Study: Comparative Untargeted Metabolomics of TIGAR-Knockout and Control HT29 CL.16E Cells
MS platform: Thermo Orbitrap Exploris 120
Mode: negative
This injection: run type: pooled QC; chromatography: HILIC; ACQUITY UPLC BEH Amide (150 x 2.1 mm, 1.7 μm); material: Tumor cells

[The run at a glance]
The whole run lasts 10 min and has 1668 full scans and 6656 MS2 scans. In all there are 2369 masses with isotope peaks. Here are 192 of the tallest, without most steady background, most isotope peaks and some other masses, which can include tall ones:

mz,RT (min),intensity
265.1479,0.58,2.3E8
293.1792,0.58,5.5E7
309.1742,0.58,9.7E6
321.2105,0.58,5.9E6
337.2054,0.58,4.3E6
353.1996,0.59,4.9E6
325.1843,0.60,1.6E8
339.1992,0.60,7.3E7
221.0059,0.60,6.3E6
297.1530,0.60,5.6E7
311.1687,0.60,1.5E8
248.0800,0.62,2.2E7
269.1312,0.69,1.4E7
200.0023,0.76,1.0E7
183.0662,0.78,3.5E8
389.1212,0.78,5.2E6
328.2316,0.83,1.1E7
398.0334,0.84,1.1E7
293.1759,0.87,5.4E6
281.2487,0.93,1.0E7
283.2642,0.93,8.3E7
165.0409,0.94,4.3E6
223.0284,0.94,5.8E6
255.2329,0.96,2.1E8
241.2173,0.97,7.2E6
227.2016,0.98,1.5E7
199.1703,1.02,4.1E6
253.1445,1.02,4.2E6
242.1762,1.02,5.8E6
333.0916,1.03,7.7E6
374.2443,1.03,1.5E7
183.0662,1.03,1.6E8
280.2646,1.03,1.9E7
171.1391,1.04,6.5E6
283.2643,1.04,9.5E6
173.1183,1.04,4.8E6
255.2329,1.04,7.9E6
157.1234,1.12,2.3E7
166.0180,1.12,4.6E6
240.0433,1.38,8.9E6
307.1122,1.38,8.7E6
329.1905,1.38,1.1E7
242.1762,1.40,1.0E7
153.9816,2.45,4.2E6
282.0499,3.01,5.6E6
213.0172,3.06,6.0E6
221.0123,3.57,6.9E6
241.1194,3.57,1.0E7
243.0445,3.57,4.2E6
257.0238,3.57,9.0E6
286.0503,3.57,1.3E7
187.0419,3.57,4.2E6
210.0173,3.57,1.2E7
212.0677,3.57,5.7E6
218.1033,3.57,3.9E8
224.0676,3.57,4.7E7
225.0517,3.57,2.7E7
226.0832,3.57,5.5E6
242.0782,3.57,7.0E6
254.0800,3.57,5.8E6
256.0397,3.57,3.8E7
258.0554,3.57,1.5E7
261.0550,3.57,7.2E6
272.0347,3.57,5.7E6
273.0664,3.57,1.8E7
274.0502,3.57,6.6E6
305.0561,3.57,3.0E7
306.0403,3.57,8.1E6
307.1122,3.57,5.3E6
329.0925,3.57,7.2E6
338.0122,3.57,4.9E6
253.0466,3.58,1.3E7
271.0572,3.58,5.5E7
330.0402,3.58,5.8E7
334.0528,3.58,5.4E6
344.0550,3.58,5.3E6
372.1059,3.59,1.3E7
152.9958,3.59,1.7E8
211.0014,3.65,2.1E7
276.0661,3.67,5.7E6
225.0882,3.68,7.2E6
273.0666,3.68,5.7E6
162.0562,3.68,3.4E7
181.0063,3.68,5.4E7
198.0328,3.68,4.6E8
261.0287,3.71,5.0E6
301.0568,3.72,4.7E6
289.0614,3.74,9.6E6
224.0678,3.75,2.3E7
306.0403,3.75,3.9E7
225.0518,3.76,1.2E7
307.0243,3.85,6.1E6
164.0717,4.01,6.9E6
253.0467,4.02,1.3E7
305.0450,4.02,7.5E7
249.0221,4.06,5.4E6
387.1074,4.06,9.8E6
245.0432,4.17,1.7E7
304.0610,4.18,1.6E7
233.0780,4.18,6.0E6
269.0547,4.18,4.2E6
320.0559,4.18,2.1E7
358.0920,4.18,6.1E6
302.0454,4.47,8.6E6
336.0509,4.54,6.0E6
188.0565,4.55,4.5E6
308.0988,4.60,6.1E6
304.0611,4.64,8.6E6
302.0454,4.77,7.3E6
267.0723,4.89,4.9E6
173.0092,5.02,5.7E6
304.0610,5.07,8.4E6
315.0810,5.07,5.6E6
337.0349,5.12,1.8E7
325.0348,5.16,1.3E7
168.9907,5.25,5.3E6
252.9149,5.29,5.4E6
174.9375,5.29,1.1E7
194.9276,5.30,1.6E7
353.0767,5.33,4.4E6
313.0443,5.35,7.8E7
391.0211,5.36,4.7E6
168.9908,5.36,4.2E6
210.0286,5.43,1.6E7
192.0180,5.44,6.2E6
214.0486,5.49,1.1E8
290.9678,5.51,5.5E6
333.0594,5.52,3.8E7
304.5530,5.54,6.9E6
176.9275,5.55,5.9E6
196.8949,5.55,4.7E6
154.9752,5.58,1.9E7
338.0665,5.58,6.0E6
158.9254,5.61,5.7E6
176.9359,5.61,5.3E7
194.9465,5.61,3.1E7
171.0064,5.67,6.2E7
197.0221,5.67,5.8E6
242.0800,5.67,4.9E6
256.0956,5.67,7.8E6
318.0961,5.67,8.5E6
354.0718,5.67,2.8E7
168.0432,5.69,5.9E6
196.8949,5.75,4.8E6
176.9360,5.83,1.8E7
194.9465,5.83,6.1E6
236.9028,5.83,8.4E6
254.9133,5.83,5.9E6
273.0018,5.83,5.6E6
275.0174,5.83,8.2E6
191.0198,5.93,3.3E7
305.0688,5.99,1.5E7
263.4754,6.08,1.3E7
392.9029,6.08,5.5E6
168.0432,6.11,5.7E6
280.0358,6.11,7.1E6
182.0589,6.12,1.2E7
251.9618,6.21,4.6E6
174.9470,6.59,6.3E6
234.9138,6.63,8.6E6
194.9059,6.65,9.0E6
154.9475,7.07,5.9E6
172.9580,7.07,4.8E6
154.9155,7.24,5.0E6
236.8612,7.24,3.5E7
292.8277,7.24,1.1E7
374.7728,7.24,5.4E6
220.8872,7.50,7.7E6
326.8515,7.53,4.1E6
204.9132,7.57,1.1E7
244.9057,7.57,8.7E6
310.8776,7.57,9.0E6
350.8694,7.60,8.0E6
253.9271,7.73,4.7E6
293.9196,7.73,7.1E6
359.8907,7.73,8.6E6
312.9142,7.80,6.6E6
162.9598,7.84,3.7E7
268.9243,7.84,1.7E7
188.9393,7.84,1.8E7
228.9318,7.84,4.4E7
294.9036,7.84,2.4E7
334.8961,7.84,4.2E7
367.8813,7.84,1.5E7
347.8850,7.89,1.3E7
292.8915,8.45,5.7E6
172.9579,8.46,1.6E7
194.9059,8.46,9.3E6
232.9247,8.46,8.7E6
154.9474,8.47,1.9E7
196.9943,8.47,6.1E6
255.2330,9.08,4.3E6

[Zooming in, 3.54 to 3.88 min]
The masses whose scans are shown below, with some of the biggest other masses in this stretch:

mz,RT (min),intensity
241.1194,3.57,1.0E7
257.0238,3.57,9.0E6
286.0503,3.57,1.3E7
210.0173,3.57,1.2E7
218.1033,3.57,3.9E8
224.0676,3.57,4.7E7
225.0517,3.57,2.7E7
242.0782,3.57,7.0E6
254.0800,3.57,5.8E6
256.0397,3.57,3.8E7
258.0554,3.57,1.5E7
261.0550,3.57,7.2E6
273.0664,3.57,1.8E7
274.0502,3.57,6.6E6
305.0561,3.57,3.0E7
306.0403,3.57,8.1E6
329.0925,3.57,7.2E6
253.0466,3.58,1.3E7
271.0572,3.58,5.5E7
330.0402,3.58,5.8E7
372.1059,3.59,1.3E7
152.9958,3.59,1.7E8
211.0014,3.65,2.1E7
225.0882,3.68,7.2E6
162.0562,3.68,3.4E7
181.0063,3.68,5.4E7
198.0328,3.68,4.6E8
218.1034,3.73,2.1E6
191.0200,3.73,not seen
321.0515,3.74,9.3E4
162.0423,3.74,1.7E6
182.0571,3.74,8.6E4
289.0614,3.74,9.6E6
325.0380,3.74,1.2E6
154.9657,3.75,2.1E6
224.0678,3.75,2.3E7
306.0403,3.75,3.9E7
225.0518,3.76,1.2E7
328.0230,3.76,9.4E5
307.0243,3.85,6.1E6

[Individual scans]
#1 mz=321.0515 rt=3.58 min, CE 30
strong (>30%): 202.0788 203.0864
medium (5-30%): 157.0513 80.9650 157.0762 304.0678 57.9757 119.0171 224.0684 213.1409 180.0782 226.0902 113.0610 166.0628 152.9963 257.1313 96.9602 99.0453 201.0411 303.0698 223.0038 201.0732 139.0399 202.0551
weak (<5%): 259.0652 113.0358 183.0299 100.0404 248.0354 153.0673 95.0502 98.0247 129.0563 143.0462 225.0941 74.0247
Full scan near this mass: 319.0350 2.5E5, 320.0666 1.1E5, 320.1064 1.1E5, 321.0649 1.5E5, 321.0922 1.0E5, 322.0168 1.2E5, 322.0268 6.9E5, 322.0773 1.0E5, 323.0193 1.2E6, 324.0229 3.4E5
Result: Small ions: 139.0399 C7H7O3-, 113.0610 C6H9O2-, 99.0453 C5H7O2-.

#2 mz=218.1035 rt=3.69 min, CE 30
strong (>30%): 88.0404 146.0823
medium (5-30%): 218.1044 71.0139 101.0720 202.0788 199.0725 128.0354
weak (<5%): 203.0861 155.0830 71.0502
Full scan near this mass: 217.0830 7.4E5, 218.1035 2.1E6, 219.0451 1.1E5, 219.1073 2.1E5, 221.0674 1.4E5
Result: Formula C9H17NO5, ion [M-H]-. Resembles pantothenic acid (CC(C)(CO)C(O)C(=O)NCCC(=O)O) but not peak for peak; possibly an isomer.
Peak assignments: 218.1044 = C9H16NO5- (precursor); 146.0823 = C6H12NO3- (C3H4O2 lost); 88.0404 = C3H6NO2-; 71.0502 = C4H7O-; 71.0139 = C3H3O2-

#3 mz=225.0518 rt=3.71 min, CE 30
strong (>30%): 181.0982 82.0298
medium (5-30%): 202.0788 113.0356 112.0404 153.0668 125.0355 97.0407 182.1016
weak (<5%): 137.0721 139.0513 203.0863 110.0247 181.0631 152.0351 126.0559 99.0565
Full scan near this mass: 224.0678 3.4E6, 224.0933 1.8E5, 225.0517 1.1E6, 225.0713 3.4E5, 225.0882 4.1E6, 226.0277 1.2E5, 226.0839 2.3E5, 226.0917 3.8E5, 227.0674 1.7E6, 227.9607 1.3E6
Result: Tentative composition C9H9N2O5-. Much of the strong signal is not assigned to this ion. The spectrum may be mixed.

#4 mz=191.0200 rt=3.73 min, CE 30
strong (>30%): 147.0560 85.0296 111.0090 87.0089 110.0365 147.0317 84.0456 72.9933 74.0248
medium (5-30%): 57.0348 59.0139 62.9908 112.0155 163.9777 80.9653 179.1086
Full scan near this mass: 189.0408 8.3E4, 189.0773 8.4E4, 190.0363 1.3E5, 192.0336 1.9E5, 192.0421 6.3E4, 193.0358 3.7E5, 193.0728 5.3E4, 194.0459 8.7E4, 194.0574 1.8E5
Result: Ion formula C6H7O7-; adduct and structure open.

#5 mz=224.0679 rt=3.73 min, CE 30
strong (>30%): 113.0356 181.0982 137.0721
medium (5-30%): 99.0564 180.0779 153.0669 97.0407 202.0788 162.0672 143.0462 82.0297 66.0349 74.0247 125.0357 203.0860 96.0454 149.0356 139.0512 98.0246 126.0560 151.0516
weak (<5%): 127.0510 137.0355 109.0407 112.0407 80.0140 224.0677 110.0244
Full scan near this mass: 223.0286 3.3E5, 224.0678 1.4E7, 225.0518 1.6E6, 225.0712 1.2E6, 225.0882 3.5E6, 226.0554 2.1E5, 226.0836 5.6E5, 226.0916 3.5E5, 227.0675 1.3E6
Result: C9H10N3O4-; most likely C9H11N3O4 as [M-H]-. No structure assigned. Estimated probability 0.95.
Peak assignments: 224.0677 = C9H10N3O4- (precursor); 180.0779 = C8H10N3O2- (CO2 lost); 162.0672 = C8H8N3O- (CH2O3 lost); 153.0669 = C7H9N2O2- (C2HNO2 lost); 151.0516 = C7H7N2O2- (C2H3NO2 lost); 149.0356 = C7H5N2O2- (C2H5NO2 lost); 143.0462 = C5H7N2O3- (C4H3NO lost); 139.0512 = C6H7N2O2- (C3H3NO2 lost); 137.0721 = C7H9N2O- (C2HNO3 lost); 137.0355 = C6H5N2O2- (C3H5NO2 lost); 127.0510 = C5H7N2O2- (C4H3NO2 lost); 126.0560 = C6H8NO2- (C3H2N2O2 lost); 125.0357 = C5H5N2O2- (C4H5NO2 lost); 113.0356 = C4H5N2O2-; 112.0407 = C5H6NO2-; 109.0407 = C5H5N2O-; 99.0564 = C4H7N2O-; 98.0246 = C4H4NO2-; 97.0407 = C4H5N2O-; 96.0454 = C5H6NO-; 82.0297 = C4H4NO-; 74.0247 = C2H4NO2-; 66.0349 = C4H4N-

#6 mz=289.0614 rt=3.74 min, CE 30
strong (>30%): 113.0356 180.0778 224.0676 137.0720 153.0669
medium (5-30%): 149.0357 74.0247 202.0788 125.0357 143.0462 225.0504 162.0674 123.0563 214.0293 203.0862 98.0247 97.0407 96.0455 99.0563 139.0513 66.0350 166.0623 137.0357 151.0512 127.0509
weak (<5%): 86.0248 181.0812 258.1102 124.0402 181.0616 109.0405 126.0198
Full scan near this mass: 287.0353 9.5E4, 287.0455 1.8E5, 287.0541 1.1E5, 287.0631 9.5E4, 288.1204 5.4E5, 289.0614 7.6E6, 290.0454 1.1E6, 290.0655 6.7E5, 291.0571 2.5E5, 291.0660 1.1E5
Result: C9H13N4O5S-; most likely C9H14N4O5S as [M-H]-. No structure assigned. Estimated probability 0.97.
Peak assignments: 224.0676 = C9H10N3O4- (H3NOS lost); 214.0293 = C7H8N3O3S- (C2H5NO2 lost); 180.0778 = C8H10N3O2-; 166.0623 = C7H8N3O2-; 162.0674 = C8H8N3O-; 153.0669 = C7H9N2O2-; 151.0512 = C7H7N2O2-; 149.0357 = C7H5N2O2-; 143.0462 = C5H7N2O3-; 139.0513 = C6H7N2O2-; 137.0720 = C7H9N2O-; 137.0357 = C6H5N2O2-; 127.0509 = C5H7N2O2-; 125.0357 = C5H5N2O2-; 123.0563 = C6H7N2O-; 113.0356 = C4H5N2O2-; 99.0563 = C4H7N2O-; 98.0247 = C4H4NO2-; 97.0407 = C4H5N2O-; 96.0455 = C5H6NO-; 86.0248 = C3H4NO2-; 74.0247 = C2H4NO2-; 66.0350 = C4H4N-

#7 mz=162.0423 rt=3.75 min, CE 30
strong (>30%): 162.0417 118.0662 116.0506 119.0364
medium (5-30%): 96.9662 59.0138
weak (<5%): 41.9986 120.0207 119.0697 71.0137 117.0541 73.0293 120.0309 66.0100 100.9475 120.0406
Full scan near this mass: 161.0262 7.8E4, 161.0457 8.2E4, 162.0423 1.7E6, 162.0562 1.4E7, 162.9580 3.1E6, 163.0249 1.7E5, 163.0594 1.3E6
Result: Losses from the precursor: HNCO to 119.0364. Small ions: 119.0364 C5H3N4-, 116.0506 C8H6N-, 59.0138 C2H3O2-. The spectrum may be mixed.

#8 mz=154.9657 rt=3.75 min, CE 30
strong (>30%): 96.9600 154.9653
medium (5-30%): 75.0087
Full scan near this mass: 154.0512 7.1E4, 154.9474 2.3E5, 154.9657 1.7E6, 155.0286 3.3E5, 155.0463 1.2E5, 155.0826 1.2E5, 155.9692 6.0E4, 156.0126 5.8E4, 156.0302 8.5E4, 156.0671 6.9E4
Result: [M-H]- of C2H4O6S; best candidate, uncertain: 2-(sulfooxy)acetic acid, O=C(O)COS(=O)(=O)O. Estimated probability 0.57. Class: Organic sulfuric acids and derivatives.
Peak assignments: 154.9653 = C2H3O6S- (precursor); 96.9600 = HO4S- (C2H2O2 lost); 75.0087 = C2H3O3- (SO3 lost)
Ranked candidates for C2H4O6S [M-H]-: 0.57 2-(sulfooxy)acetic acid, O=C(O)COS(=O)(=O)O; 0.43 other

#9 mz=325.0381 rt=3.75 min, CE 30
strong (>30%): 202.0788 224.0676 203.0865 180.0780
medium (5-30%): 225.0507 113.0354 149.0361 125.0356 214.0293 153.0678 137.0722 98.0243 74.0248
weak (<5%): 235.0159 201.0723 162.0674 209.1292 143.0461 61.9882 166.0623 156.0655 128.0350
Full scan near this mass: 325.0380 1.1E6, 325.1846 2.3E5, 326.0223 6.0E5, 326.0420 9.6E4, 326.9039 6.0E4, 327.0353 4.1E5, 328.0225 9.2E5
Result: Appears at about the same time as scan 6, and the two masses fit one molecule, C9H14N4O5S, as [M-H]- there and [M+Cl]- here. The ion is then C9H14ClN4O5S-.
Peak assignments: 225.0507 = C9H9N2O5-; 224.0676 = C9H10N3O4-; 214.0293 = C7H8N3O3S-; 180.0780 = C8H10N3O2-; 149.0361 = C7H5N2O2-; 137.0722 = C7H9N2O-; 125.0356 = C5H5N2O2-; 113.0354 = C4H5N2O2-; 98.0243 = C4H4NO2-; 74.0248 = C2H4NO2-

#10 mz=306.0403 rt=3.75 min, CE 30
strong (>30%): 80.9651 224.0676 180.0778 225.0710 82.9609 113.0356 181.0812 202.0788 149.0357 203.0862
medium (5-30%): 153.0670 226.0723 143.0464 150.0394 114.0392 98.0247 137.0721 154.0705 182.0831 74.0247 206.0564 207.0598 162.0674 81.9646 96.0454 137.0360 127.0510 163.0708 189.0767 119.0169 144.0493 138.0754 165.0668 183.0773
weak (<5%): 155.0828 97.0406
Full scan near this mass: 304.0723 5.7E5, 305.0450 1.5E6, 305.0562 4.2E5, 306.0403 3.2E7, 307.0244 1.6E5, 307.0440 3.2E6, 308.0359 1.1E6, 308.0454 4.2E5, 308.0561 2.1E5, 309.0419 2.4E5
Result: Tentative composition C9H12N3O7S-. Estimated probability 0.61.
Peak assignments: 224.0676 = C9H10N3O4- (H2O3S lost); 206.0564 = C9H8N3O3-; 183.0773 = C8H11N2O3-; 180.0778 = C8H10N3O2-; 165.0668 = C8H9N2O2-; 162.0674 = C8H8N3O-; 155.0828 = C7H11N2O2-; 153.0670 = C7H9N2O2-; 149.0357 = C7H5N2O2-; 143.0464 = C5H7N2O3-; 137.0721 = C7H9N2O-; 137.0360 = C6H5N2O2-; 127.0510 = C5H7N2O2-; 119.0169 = C4H7O2S-; 113.0356 = C4H5N2O2-; 98.0247 = C4H4NO2-; 97.0406 = C4H5N2O-; 96.0454 = C5H6NO-; 80.9651 = HO3S-; 74.0247 = C2H4NO2-

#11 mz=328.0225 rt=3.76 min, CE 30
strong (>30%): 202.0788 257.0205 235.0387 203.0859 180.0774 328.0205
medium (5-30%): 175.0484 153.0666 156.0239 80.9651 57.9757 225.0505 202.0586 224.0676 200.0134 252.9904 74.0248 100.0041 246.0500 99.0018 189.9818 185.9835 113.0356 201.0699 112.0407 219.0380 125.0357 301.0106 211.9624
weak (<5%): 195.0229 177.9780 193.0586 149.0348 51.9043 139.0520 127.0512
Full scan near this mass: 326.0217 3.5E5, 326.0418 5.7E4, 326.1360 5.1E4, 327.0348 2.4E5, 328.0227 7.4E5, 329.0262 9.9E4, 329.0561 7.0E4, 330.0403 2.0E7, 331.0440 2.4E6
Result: C9H11N3NaO7S-; most likely C9H13N3O7S as [M+Na-2H]-. No structure assigned. This ion alone may not settle the call. Estimated probability 0.90.
Peak assignments: 328.0205 = C9H11N3NaO7S- (precursor); 301.0106 = C8H10N2NaO7S- (HCN lost); 257.0205 = C7H10N2NaO5S- (C2HNO2 lost); 252.9904 = C7H6N2NaO5S- (C2H5NO2 lost); 246.0500 = C9H9N3NaO4- (H2O3S lost); 235.0387 = C7H11N2O5S- (C2NNaO2 lost); 224.0676 = C9H10N3O4-; 219.0380 = C8H8N2NaO4-; 202.0586 = C7H10N2O5-•; 200.0134 = C6H6N3O3S-; 193.0586 = C7H10N2NaO3-; 189.9818 = C5H4NO5S-; 180.0774 = C8H10N3O2-; 175.0484 = C7H8N2NaO2-; 156.0239 = C5H6N3OS-; 153.0666 = C7H9N2O2-; 125.0357 = C5H5N2O2-; 113.0356 = C4H5N2O2-; 112.0407 = C5H6NO2-; 100.0041 = C3H2NO3-; 99.0018 = C3H3N2S-; 80.9651 = HO3S-; 74.0248 = C2H4NO2-; 57.9757 = CNS-

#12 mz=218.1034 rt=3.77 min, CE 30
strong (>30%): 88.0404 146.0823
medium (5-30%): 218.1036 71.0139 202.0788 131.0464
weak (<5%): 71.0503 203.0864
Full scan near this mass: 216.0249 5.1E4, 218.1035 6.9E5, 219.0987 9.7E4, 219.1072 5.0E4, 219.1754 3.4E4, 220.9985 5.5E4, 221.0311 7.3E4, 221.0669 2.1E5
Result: Level 2: pantothenic acid | C9H17NO5 | [M-H]- | CC(C)(CO)C(O)C(=O)NCCC(=O)O.
Peak assignments: 218.1036 = C9H16NO5- (precursor); 146.0823 = C6H12NO3- (*NC(=O)C(O)C(C)(C)CO); 88.0404 = C3H6NO2-; 71.0503 = C4H7O- (*C(C)(C)CO); 71.0139 = C3H3O2-

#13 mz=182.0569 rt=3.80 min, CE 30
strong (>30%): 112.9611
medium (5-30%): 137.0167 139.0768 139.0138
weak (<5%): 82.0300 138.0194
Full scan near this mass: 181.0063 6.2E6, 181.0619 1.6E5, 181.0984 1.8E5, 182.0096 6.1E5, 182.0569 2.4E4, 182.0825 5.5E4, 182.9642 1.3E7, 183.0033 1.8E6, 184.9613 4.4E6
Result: Tentative composition C7H8N3O3-. This ion alone may not settle the call. Much of the strong signal is not assigned to this ion. The spectrum may be mixed.

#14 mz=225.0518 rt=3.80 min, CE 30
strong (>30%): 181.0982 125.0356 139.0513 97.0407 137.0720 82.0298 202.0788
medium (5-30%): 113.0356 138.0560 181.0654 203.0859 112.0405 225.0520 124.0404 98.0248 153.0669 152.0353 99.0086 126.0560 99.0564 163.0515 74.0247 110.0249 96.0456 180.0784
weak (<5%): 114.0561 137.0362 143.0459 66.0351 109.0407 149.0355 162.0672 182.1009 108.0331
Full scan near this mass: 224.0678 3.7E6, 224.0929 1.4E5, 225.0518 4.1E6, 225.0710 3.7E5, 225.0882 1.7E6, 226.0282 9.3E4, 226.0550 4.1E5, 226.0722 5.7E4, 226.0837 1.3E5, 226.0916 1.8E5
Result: Tentative composition C9H9N2O5-. Estimated probability 0.79.
Peak assignments: 225.0520 = C9H9N2O5- (precursor); 163.0515 = C8H7N2O2- (CH2O3 lost); 153.0669 = C7H9N2O2- (C2O3 lost); 152.0353 = C7H6NO3- (C2H3NO2 lost); 143.0459 = C5H7N2O3- (C4H2O2 lost); 139.0513 = C6H7N2O2- (C3H2O3 lost); 138.0560 = C7H8NO2- (C2HNO3 lost); 137.0720 = C7H9N2O- (C2O4 lost); 137.0362 = C6H5N2O2- (C3H4O3 lost); 126.0560 = C6H8NO2- (C3HNO3 lost); 125.0356 = C5H5N2O2-; 124.0404 = C6H6NO2-; 113.0356 = C4H5N2O2-; 112.0405 = C5H6NO2-; 110.0249 = C5H4NO2-; 99.0086 = C4H3O3-; 98.0248 = C4H4NO2-; 97.0407 = C4H5N2O-; 96.0456 = C5H6NO-; 82.0298 = C4H4NO-; 74.0247 = C2H4NO2-

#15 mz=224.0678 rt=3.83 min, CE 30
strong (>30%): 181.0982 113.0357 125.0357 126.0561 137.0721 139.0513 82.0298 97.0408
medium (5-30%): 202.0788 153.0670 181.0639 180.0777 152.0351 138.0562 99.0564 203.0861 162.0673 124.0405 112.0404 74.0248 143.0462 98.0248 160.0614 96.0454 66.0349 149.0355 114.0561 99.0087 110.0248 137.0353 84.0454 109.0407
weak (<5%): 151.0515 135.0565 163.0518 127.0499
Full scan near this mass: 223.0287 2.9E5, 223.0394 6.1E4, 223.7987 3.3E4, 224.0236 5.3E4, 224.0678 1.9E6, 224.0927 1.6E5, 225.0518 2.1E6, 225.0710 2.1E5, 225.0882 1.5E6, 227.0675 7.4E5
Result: Elutes with scan 10, which has this ion among its fragments, so it may be a piece broken off in the ion source. Without that clue: C9H10N3O4-; most likely C9H11N3O4 as [M-H]-. No structure assigned. Estimated probability 0.83.
Peak assignments: 180.0777 = C8H10N3O2- (CO2 lost); 162.0673 = C8H8N3O- (CH2O3 lost); 153.0670 = C7H9N2O2- (C2HNO2 lost); 152.0351 = C7H6NO3- (C2H4N2O lost); 151.0515 = C7H7N2O2- (C2H3NO2 lost); 149.0355 = C7H5N2O2- (C2H5NO2 lost); 143.0462 = C5H7N2O3- (C4H3NO lost); 139.0513 = C6H7N2O2- (C3H3NO2 lost); 138.0562 = C7H8NO2- (C2H2N2O2 lost); 137.0721 = C7H9N2O- (C2HNO3 lost); 137.0353 = C6H5N2O2- (C3H5NO2 lost); 126.0561 = C6H8NO2- (C3H2N2O2 lost); 125.0357 = C5H5N2O2- (C4H5NO2 lost); 124.0405 = C6H6NO2-; 114.0561 = C5H8NO2-; 113.0357 = C4H5N2O2-; 112.0404 = C5H6NO2-; 110.0248 = C5H4NO2-; 109.0407 = C5H5N2O-; 99.0564 = C4H7N2O-; 99.0087 = C4H3O3-; 98.0248 = C4H4NO2-; 97.0408 = C4H5N2O-; 96.0454 = C5H6NO-; 84.0454 = C4H6NO-; 82.0298 = C4H4NO-; 74.0248 = C2H4NO2-; 66.0349 = C4H4N-

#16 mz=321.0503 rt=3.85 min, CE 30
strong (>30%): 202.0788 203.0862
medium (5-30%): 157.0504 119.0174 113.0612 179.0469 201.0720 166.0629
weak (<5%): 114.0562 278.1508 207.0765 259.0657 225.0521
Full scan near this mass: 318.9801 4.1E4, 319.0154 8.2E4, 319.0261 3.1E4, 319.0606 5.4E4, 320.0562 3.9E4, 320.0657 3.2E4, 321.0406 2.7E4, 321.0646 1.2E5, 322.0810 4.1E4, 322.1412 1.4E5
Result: Small ions: 157.0504 C7H9O4-, 113.0612 C6H9O2-.

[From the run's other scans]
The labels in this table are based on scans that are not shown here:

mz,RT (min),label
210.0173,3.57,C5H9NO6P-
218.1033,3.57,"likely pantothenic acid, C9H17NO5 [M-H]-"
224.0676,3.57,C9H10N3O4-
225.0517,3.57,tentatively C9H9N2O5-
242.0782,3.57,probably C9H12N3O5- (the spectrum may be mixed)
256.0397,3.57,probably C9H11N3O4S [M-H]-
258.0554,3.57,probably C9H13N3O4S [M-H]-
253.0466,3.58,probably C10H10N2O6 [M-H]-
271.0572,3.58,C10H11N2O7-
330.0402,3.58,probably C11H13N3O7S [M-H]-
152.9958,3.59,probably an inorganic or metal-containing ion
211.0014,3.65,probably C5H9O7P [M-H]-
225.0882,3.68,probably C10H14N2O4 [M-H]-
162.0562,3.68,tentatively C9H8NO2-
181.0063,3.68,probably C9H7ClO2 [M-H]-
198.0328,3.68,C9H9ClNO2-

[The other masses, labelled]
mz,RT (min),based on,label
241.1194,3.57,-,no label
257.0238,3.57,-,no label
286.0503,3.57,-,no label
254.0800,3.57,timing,probably [M+Cl]- of the molecule that gives 218.1033 (likely pantothenic acid)
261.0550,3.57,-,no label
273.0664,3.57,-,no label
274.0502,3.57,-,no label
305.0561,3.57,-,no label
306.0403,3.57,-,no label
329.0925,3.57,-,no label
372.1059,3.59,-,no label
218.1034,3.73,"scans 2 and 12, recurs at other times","putatively pantothenic acid, C9H17NO5 [M-H]- (perhaps background, or a peak's tail)"
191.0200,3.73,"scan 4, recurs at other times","probably C6H7O7- (not in the survey scan, so doubtful) (perhaps background, or a peak's tail)"
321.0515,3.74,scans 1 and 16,no label
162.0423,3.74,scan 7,no label
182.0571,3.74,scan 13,tentatively C7H8N3O3- (the spectrum may be mixed)
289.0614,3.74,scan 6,probably C9H14N4O5S [M-H]-
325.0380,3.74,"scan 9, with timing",probably [M+Cl]- of the molecule that gives 289.0614 (C9H14N4O5S)
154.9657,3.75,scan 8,"tentatively 2-(sulfooxy)acetic acid, C2H4O6S [M-H]-"
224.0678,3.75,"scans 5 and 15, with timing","C9H10N3O4-, probably an in-source fragment of the molecule that gives 306.0403 (tentatively C9H12N3O7S-)"
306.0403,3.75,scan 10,tentatively C9H12N3O7S-
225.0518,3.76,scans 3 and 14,tentatively C9H9N2O5- (the spectrum may be mixed)
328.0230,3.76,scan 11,probably C9H13N3O7S [M+Na-2H]-
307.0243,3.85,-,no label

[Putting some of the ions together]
- At 3.57 min, 2 masses probably come from one molecule, likely pantothenic acid (C9H17NO5): 218.1033 [M-H]- and 254.0800 [M+Cl]-.
- At 3.74 min, 2 masses probably come from one molecule, C9H14N4O5S: 289.0614 [M-H]- and 325.0380 [M+Cl]-.